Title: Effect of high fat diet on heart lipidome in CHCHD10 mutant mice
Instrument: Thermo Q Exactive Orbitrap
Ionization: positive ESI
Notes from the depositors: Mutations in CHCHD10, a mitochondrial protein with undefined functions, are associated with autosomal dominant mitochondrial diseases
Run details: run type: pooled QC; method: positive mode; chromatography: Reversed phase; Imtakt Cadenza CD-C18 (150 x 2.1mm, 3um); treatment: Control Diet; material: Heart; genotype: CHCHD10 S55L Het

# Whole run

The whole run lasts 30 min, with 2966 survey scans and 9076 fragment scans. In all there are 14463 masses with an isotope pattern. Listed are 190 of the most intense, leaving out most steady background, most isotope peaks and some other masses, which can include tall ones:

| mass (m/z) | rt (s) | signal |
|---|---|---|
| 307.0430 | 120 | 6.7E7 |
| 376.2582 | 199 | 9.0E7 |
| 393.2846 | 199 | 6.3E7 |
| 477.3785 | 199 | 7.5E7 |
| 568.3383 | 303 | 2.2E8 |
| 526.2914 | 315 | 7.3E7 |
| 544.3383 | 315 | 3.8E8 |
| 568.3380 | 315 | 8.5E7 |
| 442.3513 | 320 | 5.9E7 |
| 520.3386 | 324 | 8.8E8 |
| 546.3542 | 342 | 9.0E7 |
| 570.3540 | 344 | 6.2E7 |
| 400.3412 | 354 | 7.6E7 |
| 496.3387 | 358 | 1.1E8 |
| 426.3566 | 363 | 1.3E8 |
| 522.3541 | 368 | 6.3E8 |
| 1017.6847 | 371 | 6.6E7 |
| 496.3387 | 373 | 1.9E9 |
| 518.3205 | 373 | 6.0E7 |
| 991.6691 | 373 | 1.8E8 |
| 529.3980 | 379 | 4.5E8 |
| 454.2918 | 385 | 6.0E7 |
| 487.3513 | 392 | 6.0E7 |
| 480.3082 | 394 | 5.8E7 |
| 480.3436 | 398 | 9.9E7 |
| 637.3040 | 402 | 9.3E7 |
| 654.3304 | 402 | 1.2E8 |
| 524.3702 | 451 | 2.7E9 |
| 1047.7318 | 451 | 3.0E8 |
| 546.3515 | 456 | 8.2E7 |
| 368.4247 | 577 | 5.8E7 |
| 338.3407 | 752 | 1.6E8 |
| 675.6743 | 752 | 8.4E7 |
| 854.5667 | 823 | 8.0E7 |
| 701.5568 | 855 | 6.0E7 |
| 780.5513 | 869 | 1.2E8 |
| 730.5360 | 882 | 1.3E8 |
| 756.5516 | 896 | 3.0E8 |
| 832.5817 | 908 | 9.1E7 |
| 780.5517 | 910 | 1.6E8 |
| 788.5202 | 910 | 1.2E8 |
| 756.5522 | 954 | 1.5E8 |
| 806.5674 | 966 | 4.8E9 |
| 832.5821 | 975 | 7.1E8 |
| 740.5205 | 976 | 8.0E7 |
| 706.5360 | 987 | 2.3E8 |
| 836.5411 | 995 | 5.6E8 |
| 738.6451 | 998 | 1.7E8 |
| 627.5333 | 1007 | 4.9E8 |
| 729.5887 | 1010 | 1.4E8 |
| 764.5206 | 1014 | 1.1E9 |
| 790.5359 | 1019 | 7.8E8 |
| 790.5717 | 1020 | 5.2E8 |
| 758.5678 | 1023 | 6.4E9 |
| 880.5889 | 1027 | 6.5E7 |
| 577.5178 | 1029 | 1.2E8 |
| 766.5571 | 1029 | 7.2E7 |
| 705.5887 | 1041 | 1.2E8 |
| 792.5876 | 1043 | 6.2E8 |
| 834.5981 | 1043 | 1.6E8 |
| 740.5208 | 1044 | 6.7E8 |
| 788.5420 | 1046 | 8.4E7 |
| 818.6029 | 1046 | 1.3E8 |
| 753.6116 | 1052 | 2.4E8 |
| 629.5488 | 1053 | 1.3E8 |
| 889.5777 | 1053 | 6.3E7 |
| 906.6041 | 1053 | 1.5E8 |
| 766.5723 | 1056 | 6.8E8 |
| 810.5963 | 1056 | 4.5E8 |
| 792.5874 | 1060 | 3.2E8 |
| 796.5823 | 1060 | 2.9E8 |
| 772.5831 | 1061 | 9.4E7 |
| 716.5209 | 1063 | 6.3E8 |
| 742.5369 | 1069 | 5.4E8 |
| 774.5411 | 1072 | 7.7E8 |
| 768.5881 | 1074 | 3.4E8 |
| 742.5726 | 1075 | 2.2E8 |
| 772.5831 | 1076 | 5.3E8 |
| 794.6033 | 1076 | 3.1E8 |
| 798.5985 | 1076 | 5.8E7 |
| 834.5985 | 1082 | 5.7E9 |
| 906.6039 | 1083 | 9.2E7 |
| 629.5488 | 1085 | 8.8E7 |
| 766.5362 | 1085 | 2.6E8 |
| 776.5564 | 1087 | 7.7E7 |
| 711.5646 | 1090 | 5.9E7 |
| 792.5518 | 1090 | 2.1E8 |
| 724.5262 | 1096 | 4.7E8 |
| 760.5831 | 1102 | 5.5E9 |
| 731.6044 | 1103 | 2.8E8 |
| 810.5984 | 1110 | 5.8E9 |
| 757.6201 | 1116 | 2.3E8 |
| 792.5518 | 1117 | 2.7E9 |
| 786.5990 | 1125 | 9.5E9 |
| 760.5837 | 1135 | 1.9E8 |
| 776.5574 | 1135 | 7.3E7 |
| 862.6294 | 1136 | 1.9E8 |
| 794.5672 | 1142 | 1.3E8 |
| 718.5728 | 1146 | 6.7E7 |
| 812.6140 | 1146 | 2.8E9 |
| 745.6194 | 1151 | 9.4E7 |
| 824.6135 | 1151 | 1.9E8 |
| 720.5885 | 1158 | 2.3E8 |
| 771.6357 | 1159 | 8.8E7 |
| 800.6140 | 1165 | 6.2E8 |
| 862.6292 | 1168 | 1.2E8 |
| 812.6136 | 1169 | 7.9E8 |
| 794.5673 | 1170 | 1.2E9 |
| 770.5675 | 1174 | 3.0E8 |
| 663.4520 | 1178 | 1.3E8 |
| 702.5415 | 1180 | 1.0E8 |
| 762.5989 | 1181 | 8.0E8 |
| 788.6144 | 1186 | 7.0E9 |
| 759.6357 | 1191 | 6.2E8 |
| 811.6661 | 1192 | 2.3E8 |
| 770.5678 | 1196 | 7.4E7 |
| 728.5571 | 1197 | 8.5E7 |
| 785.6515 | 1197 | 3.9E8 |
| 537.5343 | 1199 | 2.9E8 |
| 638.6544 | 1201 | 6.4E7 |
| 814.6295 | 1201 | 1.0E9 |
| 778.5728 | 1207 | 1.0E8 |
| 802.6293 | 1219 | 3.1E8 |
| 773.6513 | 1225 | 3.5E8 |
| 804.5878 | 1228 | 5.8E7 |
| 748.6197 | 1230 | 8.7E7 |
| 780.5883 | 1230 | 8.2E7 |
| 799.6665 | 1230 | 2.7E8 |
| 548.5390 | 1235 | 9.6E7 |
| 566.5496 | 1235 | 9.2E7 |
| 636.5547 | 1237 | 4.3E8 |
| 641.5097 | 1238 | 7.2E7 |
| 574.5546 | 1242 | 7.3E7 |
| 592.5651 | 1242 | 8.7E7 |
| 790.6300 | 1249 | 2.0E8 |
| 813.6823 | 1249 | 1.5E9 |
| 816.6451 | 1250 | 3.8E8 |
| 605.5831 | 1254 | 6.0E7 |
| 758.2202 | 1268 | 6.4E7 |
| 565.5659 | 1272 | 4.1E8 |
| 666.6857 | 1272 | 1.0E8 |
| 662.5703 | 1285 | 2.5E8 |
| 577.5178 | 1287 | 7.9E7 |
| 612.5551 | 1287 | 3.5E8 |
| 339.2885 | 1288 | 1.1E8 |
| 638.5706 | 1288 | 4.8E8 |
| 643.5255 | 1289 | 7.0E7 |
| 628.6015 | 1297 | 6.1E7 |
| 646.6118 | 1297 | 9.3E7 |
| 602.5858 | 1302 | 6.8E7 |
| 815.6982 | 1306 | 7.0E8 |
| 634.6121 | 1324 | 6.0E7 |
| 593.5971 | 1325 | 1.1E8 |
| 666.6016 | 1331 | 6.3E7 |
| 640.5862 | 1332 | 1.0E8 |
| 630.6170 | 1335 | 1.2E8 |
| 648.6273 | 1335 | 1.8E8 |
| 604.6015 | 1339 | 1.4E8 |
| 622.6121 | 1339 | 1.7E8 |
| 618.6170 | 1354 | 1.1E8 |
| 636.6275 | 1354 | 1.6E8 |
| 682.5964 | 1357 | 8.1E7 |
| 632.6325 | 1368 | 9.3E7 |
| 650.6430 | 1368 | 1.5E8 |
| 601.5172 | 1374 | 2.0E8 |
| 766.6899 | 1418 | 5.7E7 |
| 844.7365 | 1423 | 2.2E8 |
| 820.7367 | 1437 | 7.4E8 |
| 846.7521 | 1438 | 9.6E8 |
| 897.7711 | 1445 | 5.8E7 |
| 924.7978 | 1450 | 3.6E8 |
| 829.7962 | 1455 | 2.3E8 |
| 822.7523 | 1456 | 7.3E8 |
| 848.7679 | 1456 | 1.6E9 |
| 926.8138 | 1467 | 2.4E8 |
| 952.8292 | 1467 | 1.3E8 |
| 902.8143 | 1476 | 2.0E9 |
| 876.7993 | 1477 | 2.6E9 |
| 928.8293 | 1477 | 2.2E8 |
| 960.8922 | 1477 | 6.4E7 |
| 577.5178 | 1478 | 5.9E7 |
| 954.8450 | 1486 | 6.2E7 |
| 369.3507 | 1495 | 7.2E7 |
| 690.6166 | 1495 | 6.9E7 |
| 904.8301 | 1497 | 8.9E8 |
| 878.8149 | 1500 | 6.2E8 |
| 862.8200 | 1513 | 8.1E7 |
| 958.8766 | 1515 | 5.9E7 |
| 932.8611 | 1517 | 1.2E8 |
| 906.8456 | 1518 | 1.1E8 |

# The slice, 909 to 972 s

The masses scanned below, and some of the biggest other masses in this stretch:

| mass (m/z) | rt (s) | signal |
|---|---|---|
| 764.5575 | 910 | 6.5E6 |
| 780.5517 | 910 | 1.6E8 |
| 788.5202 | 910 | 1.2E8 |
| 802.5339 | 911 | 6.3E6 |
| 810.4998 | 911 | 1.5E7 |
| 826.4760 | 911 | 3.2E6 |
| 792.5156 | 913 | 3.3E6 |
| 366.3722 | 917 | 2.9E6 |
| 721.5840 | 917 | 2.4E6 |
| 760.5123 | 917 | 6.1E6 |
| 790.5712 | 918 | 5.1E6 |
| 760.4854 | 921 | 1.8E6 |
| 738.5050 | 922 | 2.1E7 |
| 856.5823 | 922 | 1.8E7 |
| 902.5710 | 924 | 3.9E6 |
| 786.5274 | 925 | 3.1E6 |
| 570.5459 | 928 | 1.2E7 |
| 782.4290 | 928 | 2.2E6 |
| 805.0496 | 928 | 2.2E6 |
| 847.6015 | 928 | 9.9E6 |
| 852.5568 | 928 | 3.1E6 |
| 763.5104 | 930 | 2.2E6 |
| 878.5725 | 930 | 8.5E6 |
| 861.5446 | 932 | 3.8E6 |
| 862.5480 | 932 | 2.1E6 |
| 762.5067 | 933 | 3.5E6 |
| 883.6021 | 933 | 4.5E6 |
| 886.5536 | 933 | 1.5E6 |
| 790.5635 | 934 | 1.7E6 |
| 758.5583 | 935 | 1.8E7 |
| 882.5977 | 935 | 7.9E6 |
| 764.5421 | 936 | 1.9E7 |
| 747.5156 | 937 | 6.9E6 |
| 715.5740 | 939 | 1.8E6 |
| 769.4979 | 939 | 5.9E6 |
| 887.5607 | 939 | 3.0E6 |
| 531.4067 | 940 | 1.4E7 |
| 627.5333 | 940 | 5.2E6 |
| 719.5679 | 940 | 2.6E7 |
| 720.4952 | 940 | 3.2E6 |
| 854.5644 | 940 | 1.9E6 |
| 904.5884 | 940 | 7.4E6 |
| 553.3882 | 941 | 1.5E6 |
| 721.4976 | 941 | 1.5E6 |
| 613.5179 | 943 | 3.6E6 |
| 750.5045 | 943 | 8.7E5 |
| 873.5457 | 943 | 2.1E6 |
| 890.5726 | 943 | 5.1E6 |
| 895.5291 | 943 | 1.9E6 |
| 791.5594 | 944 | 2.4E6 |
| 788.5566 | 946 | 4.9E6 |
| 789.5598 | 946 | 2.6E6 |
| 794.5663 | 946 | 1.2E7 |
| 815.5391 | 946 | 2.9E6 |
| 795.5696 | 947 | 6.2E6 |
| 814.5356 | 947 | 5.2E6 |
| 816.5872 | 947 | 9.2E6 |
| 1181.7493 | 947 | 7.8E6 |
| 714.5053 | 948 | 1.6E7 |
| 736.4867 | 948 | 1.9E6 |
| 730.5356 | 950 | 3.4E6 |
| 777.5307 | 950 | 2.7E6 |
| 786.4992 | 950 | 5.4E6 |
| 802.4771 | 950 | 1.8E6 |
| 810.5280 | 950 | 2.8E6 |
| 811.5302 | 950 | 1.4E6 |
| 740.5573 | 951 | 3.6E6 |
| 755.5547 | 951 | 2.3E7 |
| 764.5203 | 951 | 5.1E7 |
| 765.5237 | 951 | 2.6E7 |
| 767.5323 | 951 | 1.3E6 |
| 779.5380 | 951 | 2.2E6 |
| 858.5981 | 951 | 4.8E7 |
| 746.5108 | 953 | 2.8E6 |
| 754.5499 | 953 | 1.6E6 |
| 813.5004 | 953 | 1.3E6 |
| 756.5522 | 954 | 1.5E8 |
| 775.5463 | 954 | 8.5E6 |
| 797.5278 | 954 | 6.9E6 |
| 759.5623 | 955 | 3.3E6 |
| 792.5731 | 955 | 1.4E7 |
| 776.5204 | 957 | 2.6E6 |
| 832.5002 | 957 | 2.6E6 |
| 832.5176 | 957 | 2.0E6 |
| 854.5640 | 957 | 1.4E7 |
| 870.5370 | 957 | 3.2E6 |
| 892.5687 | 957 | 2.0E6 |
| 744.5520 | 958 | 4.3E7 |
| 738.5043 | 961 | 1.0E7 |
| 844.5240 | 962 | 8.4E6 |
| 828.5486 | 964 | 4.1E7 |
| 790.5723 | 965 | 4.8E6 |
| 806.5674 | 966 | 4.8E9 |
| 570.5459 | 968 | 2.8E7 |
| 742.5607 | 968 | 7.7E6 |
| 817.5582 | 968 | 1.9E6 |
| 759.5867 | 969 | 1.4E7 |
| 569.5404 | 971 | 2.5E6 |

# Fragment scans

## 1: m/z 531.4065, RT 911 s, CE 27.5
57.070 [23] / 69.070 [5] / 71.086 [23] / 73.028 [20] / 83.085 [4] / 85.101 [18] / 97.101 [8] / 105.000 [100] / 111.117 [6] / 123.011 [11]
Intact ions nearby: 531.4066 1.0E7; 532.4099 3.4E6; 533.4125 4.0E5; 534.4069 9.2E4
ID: C30H58O5S, [M+H]+: CCCCCCCCCCCCOC(=O)CCSCCC(=O)OCCCCCCC(O)CCCCC or an isomer (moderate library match). Branching and double-bond position are not determined by this spectrum. Belongs to Organic acids and derivatives / Carboxylic acids and derivatives.
Peak formulas, by exact mass: 71.086 C5H11+; 73.028 C3H5O2+; 83.085 C6H11+; 85.101 C6H13+; 97.101 C7H13+; 105.000 C3H5O2S+; 111.117 C8H15+; 123.011 C3H7O3S+

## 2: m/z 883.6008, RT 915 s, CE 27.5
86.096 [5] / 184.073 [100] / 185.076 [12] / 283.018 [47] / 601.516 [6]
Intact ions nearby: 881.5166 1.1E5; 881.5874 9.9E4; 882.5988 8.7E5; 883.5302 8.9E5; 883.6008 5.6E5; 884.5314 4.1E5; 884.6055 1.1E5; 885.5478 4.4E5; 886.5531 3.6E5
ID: Likely the lipid PC 44:10 (C52H84NO8P, [M+H]+). What was isolated is the M+1 isotope of that ion. (p = 0.83) The spectrum may be mixed.

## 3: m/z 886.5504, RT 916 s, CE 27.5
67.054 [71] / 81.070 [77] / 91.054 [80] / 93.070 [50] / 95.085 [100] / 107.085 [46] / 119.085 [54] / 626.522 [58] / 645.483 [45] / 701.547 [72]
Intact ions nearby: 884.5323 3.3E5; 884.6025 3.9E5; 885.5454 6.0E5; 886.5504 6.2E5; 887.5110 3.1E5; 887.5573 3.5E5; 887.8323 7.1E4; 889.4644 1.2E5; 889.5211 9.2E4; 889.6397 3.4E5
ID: Small ions: 119.085 C9H11+, 107.085 C8H11+, 95.085 C7H11+, 93.070 C7H9+, 91.054 C7H7+, 81.070 C6H9+, 67.054 C5H7+. Often a marker: 91.054 (benzyl or tropylium); isomers are possible.

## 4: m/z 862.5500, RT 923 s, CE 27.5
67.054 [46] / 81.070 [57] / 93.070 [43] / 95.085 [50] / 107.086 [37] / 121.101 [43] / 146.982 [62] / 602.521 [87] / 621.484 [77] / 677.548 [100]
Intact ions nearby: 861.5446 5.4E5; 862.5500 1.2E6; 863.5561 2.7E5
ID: Small ions: 121.101 C9H13+, 107.086 C8H11+, 95.085 C7H11+, 93.070 C7H9+, 81.070 C6H9+, 67.054 C5H7+.

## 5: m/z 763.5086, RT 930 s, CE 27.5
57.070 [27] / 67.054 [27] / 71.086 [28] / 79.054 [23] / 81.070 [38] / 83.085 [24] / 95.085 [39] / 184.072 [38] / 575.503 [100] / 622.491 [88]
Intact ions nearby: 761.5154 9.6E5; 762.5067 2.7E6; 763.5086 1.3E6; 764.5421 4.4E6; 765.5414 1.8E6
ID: Ion formula C43H73NO8P+; adduct and structure open. (p = 0.92) Class: Glycerophospholipids. What was isolated is the M+1 isotope of that ion.

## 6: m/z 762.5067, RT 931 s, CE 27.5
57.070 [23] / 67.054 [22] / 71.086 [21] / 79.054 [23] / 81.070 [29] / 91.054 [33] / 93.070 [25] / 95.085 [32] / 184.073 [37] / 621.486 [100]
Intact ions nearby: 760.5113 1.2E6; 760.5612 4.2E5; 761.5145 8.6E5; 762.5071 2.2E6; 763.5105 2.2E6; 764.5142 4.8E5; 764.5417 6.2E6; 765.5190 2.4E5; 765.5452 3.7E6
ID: Small ions: 95.085 C7H11+, 93.070 C7H9+, 91.054 C7H7+, 81.070 C6H9+, 79.054 C6H7+, 71.086 C5H11+, 67.054 C5H7+, 57.070 C4H9+. Often a marker: 91.054 (benzyl or tropylium); isomers are possible.

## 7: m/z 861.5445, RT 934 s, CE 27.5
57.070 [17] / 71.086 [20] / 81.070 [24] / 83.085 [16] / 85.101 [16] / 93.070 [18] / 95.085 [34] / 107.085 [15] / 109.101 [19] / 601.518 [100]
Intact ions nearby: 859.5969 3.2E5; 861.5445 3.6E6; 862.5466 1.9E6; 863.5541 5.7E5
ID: Ion C45H82O13P+, likely [M+H]+ of C45H81O13P; structure open. (p = 0.94). Class: Glycerophospholipids.
Peak formulas, by exact mass: 57.070 C4H9+; 71.086 C5H11+; 81.070 C6H9+; 83.085 C6H11+; 85.101 C6H13+; 93.070 C7H9+; 95.085 C7H11+; 107.085 C8H11+; 109.101 C8H13+; 601.518 C39H69O4+

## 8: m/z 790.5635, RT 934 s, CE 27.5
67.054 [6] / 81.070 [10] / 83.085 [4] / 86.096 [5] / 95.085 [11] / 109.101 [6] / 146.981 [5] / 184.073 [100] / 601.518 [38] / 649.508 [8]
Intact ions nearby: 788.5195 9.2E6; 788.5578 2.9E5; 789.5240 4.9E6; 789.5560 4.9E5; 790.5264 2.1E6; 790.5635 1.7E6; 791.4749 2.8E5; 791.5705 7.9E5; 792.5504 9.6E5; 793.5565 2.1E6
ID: Small ions: 109.101 C8H13+, 95.085 C7H11+, 86.096 C5H12N+, 81.070 C6H9+, 67.054 C5H7+. The spectrum may be mixed.

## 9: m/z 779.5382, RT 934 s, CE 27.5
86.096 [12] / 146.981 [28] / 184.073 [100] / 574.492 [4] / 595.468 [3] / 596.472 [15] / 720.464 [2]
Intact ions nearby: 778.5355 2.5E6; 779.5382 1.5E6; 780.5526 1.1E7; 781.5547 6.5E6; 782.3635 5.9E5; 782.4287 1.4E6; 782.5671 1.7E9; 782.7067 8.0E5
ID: Ion formula C42H78NNaO8P+; adduct and structure open. (p = 0.92) Class: Glycerophospholipids. What was isolated is the M+1 isotope of that ion.

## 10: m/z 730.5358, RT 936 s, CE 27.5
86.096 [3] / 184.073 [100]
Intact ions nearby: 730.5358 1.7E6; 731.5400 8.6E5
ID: Ion C40H77NO8P+, likely [M+H]+ of C40H76NO8P; structure open. (p = 0.88) Class: Glycerophospholipids.

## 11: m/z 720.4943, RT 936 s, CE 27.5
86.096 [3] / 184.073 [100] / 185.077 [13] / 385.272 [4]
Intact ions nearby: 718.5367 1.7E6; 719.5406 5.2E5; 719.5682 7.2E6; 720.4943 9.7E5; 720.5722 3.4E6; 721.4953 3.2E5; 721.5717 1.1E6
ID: Ion C41H71NO7P+, likely [M+H]+ of C41H70NO7P; structure open. (p = 0.74) Class: Glycerophospholipids. The spectrum may be mixed.
Peak formulas, by exact mass: 385.272 C25H37O3+

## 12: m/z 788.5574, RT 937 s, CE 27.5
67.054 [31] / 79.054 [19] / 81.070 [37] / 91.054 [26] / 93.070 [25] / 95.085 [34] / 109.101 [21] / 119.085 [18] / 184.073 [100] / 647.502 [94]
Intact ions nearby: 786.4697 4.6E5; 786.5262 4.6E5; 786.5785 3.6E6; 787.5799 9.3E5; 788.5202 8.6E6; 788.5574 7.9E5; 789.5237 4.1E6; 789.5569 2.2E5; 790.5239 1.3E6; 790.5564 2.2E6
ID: Tentative composition C46H79NO7P+. (p = 0.60) The spectrum may be mixed.
Peak formulas, by exact mass: 67.054 C5H7+; 79.054 C6H7+; 81.070 C6H9+; 91.054 C7H7+; 93.070 C7H9+; 95.085 C7H11+; 109.101 C8H13+; 119.085 C9H11+

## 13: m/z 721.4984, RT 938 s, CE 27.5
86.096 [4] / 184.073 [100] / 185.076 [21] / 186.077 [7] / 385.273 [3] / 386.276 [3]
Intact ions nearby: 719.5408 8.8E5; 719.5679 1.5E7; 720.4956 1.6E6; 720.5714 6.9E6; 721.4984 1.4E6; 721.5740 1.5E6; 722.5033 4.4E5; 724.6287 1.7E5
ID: Tentative composition C41H71NO7P+. What was isolated is the M+1 isotope of that ion. (p = 0.73) The spectrum may be mixed.

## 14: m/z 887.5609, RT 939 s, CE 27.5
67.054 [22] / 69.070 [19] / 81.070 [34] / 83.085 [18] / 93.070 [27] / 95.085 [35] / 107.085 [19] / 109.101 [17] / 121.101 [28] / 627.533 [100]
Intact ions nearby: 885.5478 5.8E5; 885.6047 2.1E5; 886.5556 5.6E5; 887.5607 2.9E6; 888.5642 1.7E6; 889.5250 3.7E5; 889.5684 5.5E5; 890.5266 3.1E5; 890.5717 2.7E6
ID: Ion C47H84O13P+, likely [M+H]+ of C47H83O13P; structure open. (p = 0.93). Class: Glycerophospholipids.
Peak formulas, by exact mass: 67.054 C5H7+; 69.070 C5H9+; 81.070 C6H9+; 83.085 C6H11+; 93.070 C7H9+; 95.085 C7H11+; 107.085 C8H11+; 109.101 C8H13+; 121.101 C9H13+; 627.533 C41H71O4+

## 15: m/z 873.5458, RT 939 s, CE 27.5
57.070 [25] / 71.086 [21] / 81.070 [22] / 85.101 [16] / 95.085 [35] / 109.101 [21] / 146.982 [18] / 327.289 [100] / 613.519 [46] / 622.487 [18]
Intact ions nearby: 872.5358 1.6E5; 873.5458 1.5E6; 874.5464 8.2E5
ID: Small ions: 109.101 C8H13+, 95.085 C7H11+, 85.101 C6H13+, 81.070 C6H9+, 71.086 C5H11+, 57.070 C4H9+.

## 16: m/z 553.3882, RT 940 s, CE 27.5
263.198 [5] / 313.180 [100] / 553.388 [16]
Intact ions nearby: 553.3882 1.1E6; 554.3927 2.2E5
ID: This mass peaks at the same time as that of scan 1, and the two masses fit one molecule, C30H58O5S, as [M+H]+ there and [M+Na]+ here. [M+Na]+ of C30H58O5S; probably CCCCCCCCCCCCOC(=O)CCSCCC(=O)OCCCCCCC(O)CCCCC or a near isomer. (p = 0.80). Class: Carboxylic acids and derivatives. This ion alone may not settle the call.
Peak formulas, by exact mass: 263.198 C15H28NaO2+; 313.180 C15H30NaO3S+; 553.388 precursor

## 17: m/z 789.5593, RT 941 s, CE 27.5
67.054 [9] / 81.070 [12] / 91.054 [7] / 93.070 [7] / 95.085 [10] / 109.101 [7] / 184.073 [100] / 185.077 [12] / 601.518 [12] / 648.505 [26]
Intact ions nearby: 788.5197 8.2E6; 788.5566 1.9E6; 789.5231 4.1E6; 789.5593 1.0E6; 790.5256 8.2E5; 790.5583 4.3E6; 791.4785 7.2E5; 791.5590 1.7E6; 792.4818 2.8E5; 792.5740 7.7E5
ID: Small ions: 109.101 C8H13+, 95.085 C7H11+, 93.070 C7H9+, 91.054 C7H7+, 81.070 C6H9+, 67.054 C5H7+. The spectrum may be mixed.

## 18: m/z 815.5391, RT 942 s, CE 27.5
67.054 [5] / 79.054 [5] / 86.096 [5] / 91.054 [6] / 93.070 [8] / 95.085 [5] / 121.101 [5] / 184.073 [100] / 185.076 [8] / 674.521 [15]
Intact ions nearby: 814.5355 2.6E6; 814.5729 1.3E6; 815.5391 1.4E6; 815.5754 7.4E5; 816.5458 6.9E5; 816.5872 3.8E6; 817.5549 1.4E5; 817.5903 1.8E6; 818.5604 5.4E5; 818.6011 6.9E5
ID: Ion formula C47H77NO8P+; adduct and structure open. (p = 0.96) Class: Glycerophospholipids. What was isolated is the M+1 isotope of that ion.

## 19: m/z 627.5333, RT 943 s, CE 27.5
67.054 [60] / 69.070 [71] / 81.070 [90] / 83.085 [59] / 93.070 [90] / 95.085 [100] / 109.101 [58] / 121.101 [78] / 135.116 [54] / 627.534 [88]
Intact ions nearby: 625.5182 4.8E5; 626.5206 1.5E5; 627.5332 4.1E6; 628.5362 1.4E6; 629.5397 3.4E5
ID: Tentative composition C41H71O4+. (p = 0.87). Class: Glycerolipids.
Peak formulas, by exact mass: 67.054 C5H7+; 69.070 C5H9+; 81.070 C6H9+; 83.085 C6H11+; 93.070 C7H9+; 95.085 C7H11+; 109.101 C8H13+; 121.101 C9H13+; 135.116 C10H15+; 627.534 precursor

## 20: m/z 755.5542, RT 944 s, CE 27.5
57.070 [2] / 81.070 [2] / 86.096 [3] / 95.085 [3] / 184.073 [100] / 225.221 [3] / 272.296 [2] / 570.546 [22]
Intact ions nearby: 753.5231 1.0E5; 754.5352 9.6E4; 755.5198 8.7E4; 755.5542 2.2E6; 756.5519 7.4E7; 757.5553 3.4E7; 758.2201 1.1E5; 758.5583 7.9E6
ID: No annotation.

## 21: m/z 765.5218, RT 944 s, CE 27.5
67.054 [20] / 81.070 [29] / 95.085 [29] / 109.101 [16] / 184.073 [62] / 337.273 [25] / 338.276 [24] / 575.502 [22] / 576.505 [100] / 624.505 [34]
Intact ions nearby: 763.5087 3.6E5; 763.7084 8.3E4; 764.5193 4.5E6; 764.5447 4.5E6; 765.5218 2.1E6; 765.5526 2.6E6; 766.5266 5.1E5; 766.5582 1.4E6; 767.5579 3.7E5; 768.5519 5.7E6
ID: Ion formula C43H75NO8P+; adduct and structure open. (p = 0.93) Class: Glycerophospholipids. What was isolated is the M+1 isotope of that ion. The spectrum may be mixed.

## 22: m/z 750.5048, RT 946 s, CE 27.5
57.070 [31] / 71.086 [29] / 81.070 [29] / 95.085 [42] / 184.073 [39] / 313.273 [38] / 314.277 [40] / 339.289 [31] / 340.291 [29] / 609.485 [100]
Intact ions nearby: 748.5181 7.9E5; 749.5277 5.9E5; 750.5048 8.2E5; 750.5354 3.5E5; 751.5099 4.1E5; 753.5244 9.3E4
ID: Ion formula C42H73NO8P+; adduct and structure open. (p = 0.97). Class: Glycerophospholipids.
Peak formulas, by exact mass: 57.070 C4H9+; 71.086 C5H11+; 81.070 C6H9+; 95.085 C7H11+; 313.273 C19H37O3+; 339.289 C21H39O3+

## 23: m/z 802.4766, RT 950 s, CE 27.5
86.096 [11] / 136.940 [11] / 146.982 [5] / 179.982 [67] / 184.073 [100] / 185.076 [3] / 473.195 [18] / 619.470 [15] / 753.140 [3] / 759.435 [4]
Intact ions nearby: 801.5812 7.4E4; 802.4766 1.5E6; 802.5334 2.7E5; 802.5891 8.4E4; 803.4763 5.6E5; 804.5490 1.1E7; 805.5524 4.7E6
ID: Likely the lipid PE 38:6 (C43H74NO8P, [M+K]+). This ion alone may not settle the call. (p = 0.72).
Peak formulas, by exact mass: 86.096 C5H12N+; 179.982 C2H8KNO4P+

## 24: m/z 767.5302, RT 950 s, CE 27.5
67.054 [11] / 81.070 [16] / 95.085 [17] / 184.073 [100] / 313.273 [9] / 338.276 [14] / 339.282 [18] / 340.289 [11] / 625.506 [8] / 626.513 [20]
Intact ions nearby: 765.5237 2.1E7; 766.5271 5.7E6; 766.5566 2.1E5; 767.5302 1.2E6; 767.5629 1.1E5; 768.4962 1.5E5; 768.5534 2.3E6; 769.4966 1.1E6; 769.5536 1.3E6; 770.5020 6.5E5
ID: Tentative composition C42H76N2O8P+. This ion alone may not settle the call. (p = 0.81).
Peak formulas, by exact mass: 67.054 C5H7+; 81.070 C6H9+; 95.085 C7H11+; 313.273 C19H37O3+; 625.506 C36H70N2O4P+; 626.513 C40H68NO4+

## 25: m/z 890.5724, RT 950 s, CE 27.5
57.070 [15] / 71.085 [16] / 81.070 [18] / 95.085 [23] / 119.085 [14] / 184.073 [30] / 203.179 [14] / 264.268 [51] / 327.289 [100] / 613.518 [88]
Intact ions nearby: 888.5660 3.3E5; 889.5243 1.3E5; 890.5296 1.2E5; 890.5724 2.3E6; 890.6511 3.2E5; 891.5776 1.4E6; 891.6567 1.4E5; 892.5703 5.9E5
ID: Ion formula C46H85NO13P+; adduct and structure open. (p = 0.94). Class: Glycerophospholipids. This scan alone may not settle the call.
Peak formulas, by exact mass: 57.070 C4H9+; 71.085 C5H11+; 81.070 C6H9+; 95.085 C7H11+; 119.085 C9H11+; 203.179 C15H23+; 264.268 C18H34N+; 327.289 C20H39O3+; 613.518 C40H69O4+

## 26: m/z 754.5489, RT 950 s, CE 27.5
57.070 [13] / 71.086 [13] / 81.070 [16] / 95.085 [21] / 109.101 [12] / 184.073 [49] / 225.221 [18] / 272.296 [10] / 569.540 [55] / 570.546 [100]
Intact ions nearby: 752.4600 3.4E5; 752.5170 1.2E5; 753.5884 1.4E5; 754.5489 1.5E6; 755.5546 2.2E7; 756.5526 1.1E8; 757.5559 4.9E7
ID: Small ions: 109.101 C8H13+, 95.085 C7H11+, 81.070 C6H9+, 71.086 C5H11+, 57.070 C4H9+.

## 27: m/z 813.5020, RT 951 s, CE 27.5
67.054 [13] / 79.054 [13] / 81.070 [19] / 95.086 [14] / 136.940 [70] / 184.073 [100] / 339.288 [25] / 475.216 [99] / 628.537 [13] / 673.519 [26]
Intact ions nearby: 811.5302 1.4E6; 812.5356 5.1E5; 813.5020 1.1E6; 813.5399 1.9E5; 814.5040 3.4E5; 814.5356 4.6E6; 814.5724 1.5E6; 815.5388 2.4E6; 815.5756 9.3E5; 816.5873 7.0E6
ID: Small ions: 95.086 C7H11+, 81.070 C6H9+, 79.054 C6H7+, 67.054 C5H7+.

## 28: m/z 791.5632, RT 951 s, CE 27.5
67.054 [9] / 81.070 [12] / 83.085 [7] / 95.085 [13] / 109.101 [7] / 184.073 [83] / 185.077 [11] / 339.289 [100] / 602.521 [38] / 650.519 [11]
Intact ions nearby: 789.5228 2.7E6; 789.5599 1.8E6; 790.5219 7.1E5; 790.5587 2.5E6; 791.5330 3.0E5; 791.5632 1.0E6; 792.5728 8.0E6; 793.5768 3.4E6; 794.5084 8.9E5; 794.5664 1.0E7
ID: Small ions: 109.101 C8H13+, 95.085 C7H11+, 83.085 C6H11+, 81.070 C6H9+, 67.054 C5H7+.

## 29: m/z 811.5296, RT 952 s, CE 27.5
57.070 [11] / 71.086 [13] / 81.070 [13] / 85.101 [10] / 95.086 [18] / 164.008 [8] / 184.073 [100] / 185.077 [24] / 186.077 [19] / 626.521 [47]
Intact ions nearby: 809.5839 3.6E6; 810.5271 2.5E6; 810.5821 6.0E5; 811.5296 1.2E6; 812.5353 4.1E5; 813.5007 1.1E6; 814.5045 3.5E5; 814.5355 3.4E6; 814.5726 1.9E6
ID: Ion formula C44H77NO10P+; adduct and structure open. (p = 0.98) Class: Glycerophospholipids. What was isolated is the M+1 isotope of that ion.

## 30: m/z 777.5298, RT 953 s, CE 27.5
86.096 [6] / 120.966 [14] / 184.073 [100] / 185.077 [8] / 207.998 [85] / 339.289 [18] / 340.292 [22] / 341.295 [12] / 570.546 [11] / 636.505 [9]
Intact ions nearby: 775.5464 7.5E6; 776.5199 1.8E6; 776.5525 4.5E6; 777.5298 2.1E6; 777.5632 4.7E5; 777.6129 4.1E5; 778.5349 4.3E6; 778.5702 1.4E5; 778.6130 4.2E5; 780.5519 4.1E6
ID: Small ions: 86.096 C5H12N+.

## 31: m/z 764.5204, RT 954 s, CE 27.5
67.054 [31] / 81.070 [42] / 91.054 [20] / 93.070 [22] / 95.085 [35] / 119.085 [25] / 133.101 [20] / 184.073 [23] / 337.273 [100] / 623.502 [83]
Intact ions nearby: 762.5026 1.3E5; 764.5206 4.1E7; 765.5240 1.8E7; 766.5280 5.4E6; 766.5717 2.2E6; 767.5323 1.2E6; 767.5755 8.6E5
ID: Comes out with scan 23, and together they fit one molecule, C43H74NO8P, as [M+K]+ there and [M+H]+ here. That would make the ion C43H75NO8P+.
Peak formulas, by exact mass: 67.054 C5H7+; 81.070 C6H9+; 91.054 C7H7+; 93.070 C7H9+; 95.085 C7H11+; 119.085 C9H11+; 133.101 C10H13+; 337.273 C21H37O3+; 623.502 C41H67O4+

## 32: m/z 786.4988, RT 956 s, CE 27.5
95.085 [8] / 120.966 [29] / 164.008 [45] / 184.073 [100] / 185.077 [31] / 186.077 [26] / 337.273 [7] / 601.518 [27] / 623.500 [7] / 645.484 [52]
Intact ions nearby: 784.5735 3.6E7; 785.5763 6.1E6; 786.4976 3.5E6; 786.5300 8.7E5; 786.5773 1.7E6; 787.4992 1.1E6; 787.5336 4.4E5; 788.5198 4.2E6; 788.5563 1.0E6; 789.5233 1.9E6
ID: Tentative composition C43H74NNaO8P+. (p = 0.75). Class: Glycerophospholipids. This scan alone may not settle the call.
Peak formulas, by exact mass: 95.085 C7H11+; 164.008 C2H8NNaO4P+; 337.273 C21H37O3+; 645.484 C41H66NaO4+

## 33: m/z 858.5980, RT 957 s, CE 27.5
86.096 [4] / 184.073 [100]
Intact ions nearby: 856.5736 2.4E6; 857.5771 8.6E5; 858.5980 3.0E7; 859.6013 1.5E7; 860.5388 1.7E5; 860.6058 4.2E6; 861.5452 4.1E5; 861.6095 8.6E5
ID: Ion C50H85NO8P+, likely [M+H]+ of C50H84NO8P; structure open. (p = 0.99) Class: Glycerophospholipids.

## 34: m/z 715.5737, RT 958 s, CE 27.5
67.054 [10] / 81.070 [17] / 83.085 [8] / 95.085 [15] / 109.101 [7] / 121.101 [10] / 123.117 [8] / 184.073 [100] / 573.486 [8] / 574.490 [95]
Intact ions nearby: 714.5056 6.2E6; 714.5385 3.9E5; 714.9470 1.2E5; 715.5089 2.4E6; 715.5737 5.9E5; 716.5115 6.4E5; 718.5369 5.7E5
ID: Ion C40H80N2O6P+, likely [M+H]+ of C40H79N2O6P; structure open. (p = 0.70) The spectrum may be mixed.
Peak formulas, by exact mass: 67.054 C5H7+; 81.070 C6H9+; 83.085 C6H11+; 95.085 C7H11+; 109.101 C8H13+; 121.101 C9H13+; 123.117 C9H15+

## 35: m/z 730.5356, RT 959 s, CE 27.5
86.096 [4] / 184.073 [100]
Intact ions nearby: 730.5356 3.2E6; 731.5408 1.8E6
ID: Ion C40H77NO8P+, likely [M+H]+ of C40H76NO8P; structure open. (p = 0.81) Class: Glycerophospholipids.

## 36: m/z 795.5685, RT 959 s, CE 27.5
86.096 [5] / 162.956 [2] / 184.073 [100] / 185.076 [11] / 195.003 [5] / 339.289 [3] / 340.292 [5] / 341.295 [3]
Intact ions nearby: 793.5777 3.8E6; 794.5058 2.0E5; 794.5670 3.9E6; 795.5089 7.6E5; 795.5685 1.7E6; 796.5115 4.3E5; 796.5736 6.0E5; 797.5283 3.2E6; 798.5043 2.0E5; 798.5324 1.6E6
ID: Tentative composition C45H81NO8P+.

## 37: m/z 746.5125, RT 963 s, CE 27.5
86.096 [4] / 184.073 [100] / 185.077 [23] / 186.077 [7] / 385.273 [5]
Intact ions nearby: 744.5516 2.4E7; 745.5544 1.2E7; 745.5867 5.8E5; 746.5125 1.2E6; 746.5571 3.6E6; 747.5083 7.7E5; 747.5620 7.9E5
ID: Tentative composition C43H73NO7P+. (p = 0.86) Class: Glycerophospholipids. This scan alone may not settle the call. The spectrum may be mixed.
Peak formulas, by exact mass: 385.273 C25H37O3+

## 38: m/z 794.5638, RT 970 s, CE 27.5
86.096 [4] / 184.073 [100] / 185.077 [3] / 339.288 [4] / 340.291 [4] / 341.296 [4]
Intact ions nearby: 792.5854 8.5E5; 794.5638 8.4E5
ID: Ion C45H81NO8P+, likely [M+H]+ of C45H80NO8P; structure open. (p = 0.99) Class: Glycerophospholipids.

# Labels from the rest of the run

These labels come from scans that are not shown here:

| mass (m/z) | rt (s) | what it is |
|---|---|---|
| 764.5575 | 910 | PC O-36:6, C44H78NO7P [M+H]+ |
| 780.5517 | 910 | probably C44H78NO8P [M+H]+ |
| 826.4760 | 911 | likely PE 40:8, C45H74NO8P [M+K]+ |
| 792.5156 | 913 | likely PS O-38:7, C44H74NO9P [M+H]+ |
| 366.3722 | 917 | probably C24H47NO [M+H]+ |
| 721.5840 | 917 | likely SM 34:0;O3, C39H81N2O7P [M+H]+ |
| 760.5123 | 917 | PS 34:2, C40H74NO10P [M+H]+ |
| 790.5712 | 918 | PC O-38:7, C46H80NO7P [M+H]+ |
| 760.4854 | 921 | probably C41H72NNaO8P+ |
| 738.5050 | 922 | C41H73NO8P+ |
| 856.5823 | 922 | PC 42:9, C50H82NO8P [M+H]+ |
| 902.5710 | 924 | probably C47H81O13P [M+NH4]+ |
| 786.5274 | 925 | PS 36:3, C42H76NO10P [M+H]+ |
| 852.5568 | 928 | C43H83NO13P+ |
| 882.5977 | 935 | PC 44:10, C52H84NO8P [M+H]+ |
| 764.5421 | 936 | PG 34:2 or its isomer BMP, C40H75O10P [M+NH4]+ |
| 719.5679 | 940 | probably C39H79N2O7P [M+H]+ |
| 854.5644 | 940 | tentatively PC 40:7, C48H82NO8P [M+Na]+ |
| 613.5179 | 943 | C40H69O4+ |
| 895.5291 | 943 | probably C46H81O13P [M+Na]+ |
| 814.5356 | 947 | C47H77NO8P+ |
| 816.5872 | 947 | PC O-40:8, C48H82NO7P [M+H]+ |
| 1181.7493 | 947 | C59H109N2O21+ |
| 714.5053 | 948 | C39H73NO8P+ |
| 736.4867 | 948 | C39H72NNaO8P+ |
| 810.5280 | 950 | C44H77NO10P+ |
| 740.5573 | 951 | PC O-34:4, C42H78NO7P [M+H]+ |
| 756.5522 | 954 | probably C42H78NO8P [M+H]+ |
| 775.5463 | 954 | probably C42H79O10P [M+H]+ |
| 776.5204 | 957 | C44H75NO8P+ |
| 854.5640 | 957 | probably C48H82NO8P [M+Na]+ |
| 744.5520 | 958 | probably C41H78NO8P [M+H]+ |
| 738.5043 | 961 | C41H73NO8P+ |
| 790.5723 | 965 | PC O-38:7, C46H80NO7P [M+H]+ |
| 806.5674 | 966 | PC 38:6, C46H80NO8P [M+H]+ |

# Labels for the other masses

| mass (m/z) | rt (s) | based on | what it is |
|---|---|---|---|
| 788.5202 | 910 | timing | probably [M+H]+ of the molecule that gives 826.4760 (likely PE 40:8) |
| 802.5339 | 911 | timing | probably [M+Na]+ of the molecule that gives 780.5517 (C44H78NO8P) |
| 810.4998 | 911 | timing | probably [M+Na]+ of the molecule that gives 826.4760 (likely PE 40:8) |
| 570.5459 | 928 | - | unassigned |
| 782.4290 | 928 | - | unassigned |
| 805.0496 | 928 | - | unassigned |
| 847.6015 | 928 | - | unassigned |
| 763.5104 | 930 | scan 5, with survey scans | probably an isotope peak of 762.5067 |
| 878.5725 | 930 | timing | probably [M+NH4]+ of the molecule that gives 861.5446 (C45H81O13P) |
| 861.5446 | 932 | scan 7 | probably C45H81O13P [M+H]+ |
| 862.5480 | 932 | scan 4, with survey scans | probably an isotope peak of 861.5446 |
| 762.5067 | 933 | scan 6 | unassigned |
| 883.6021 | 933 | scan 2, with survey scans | probably an isotope peak of 882.5977 |
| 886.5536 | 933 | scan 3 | unassigned |
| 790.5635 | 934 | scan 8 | unassigned |
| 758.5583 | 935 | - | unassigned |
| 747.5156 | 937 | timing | probably [M+H]+ of the molecule that gives 764.5421 (PG 34:2 or its isomer BMP) |
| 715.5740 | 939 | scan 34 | probably C40H79N2O6P [M+H]+ (the spectrum may be mixed) |
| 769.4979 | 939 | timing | probably [M+Na]+ of the molecule that gives 764.5421 (PG 34:2 or its isomer BMP) |
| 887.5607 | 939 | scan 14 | probably C47H83O13P [M+H]+ |
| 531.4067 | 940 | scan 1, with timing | probably [M+H]+ of the molecule that gives 553.3882 (likely CCCCCCCCCCCCOC(=O)CCSCCC(=O)OCCCCCCC(O)CCCCC or an isomer), usually a lab contaminant |
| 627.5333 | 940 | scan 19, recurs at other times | tentatively C41H71O4+ (perhaps background, or a peak's tail) |
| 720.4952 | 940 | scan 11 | probably C41H70NO7P [M+H]+ (the spectrum may be mixed) |
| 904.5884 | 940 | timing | probably [M+NH4]+ of the molecule that gives 887.5607 (C47H83O13P) |
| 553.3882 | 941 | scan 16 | likely CCCCCCCCCCCCOC(=O)CCSCCC(=O)OCCCCCCC(O)CCCCC or an isomer, C30H58O5S [M+Na]+, usually a lab contaminant |
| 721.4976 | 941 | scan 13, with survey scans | probably an isotope peak of 720.4952 |
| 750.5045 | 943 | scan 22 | C42H73NO8P+ |
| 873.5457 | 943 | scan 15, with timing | probably [M+H]+ of the molecule that gives 895.5291 (C46H81O13P) |
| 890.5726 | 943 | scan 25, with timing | probably [M+NH4]+ of the molecule that gives 895.5291 (C46H81O13P) |
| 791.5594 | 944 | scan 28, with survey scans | probably an isotope peak of 790.5583 |
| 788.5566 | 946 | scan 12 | tentatively C46H79NO7P+ (the spectrum may be mixed) |
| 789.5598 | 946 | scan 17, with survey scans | probably an isotope peak of 788.5566 |
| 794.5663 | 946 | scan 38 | probably C45H80NO8P [M+H]+ |
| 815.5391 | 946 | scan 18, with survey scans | probably an isotope peak of 814.5356 |
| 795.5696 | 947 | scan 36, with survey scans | probably an isotope peak of 794.5663 |
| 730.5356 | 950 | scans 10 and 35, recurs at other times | probably C40H76NO8P [M+H]+ (perhaps background, or a peak's tail) |
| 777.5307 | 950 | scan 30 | unassigned |
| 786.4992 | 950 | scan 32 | tentatively C43H74NNaO8P+ |
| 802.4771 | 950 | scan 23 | likely PE 38:6, C43H74NO8P [M+K]+ |
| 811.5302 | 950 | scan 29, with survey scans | probably an isotope peak of 810.5280 |
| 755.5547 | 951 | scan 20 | unassigned |
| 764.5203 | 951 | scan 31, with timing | probably [M+H]+ of the molecule that gives 802.4771 (likely PE 38:6) |
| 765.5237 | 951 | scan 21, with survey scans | probably an isotope peak of 764.5203 |
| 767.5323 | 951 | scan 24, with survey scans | probably an isotope peak of 764.5203, and not the ion that its scan alone suggests |
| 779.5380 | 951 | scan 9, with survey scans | probably an isotope peak of 778.5349 |
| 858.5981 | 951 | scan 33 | probably C50H84NO8P [M+H]+ |
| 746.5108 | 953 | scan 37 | tentatively C43H73NO7P+ (the spectrum may be mixed) |
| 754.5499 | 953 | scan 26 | unassigned |
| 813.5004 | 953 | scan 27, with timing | probably [M+K]+ of the molecule that gives 775.5463 (C42H79O10P) |
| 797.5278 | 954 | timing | probably [M+Na]+ of the molecule that gives 775.5463 (C42H79O10P) |
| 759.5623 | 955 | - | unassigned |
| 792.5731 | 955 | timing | probably [M+NH4]+ of the molecule that gives 775.5463 (C42H79O10P) |
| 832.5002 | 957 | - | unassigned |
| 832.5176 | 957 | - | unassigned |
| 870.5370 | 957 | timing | probably [M+K]+ of the molecule that gives 854.5640 (C48H82NO8P) |
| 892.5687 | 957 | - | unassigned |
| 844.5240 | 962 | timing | probably [M+K]+ of the molecule that gives 806.5674 (PC 38:6) |
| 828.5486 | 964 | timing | probably [M+Na]+ of the molecule that gives 806.5674 (PC 38:6) |
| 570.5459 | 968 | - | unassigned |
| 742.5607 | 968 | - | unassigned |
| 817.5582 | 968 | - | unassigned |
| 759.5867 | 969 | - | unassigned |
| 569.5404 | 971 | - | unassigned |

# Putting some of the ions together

- At 910 s, 2 masses probably come from one molecule, C44H78NO8P: 780.5517 [M+H]+ and 802.5339 [M+Na]+.
- At 911 s, 3 masses probably come from one molecule, likely PE 40:8 (C45H74NO8P): 826.4760 [M+K]+, 788.5202 [M+H]+ and 810.4998 [M+Na]+.
- At 932 s, 2 masses probably come from one molecule, C45H81O13P: 861.5446 [M+H]+ and 878.5725 [M+NH4]+.
- At 936 s, 3 masses probably come from one molecule, PG 34:2 or its isomer BMP (C40H75O10P): 764.5421 [M+NH4]+, 747.5156 [M+H]+ and 769.4979 [M+Na]+.
- At 939 s, 2 masses probably come from one molecule, C47H83O13P: 887.5607 [M+H]+ and 904.5884 [M+NH4]+.
- At 941 s, 2 masses probably come from one molecule, likely CCCCCCCCCCCCOC(=O)CCSCCC(=O)OCCCCCCC(O)CCCCC or an isomer (C30H58O5S), usually a lab contaminant: 553.3882 [M+Na]+ and 531.4067 [M+H]+.
- At 943 s, 3 masses probably come from one molecule, C46H81O13P: 895.5291 [M+Na]+, 873.5457 [M+H]+ and 890.5726 [M+NH4]+.
- At 950 s, 2 masses probably come from one molecule, likely PE 38:6 (C43H74NO8P): 802.4771 [M+K]+ and 764.5203 [M+H]+.
- At 954 s, 4 masses probably come from one molecule, C42H79O10P: 775.5463 [M+H]+, 797.5278 [M+Na]+, 792.5731 [M+NH4]+ and 813.5004 [M+K]+.
- At 957 s, 2 masses probably come from one molecule, C48H82NO8P: 854.5640 [M+Na]+ and 870.5370 [M+K]+.
- At 966 s, 3 masses probably come from one molecule, PC 38:6 (C46H80NO8P): 806.5674 [M+H]+, 828.5486 [M+Na]+ and 844.5240 [M+K]+.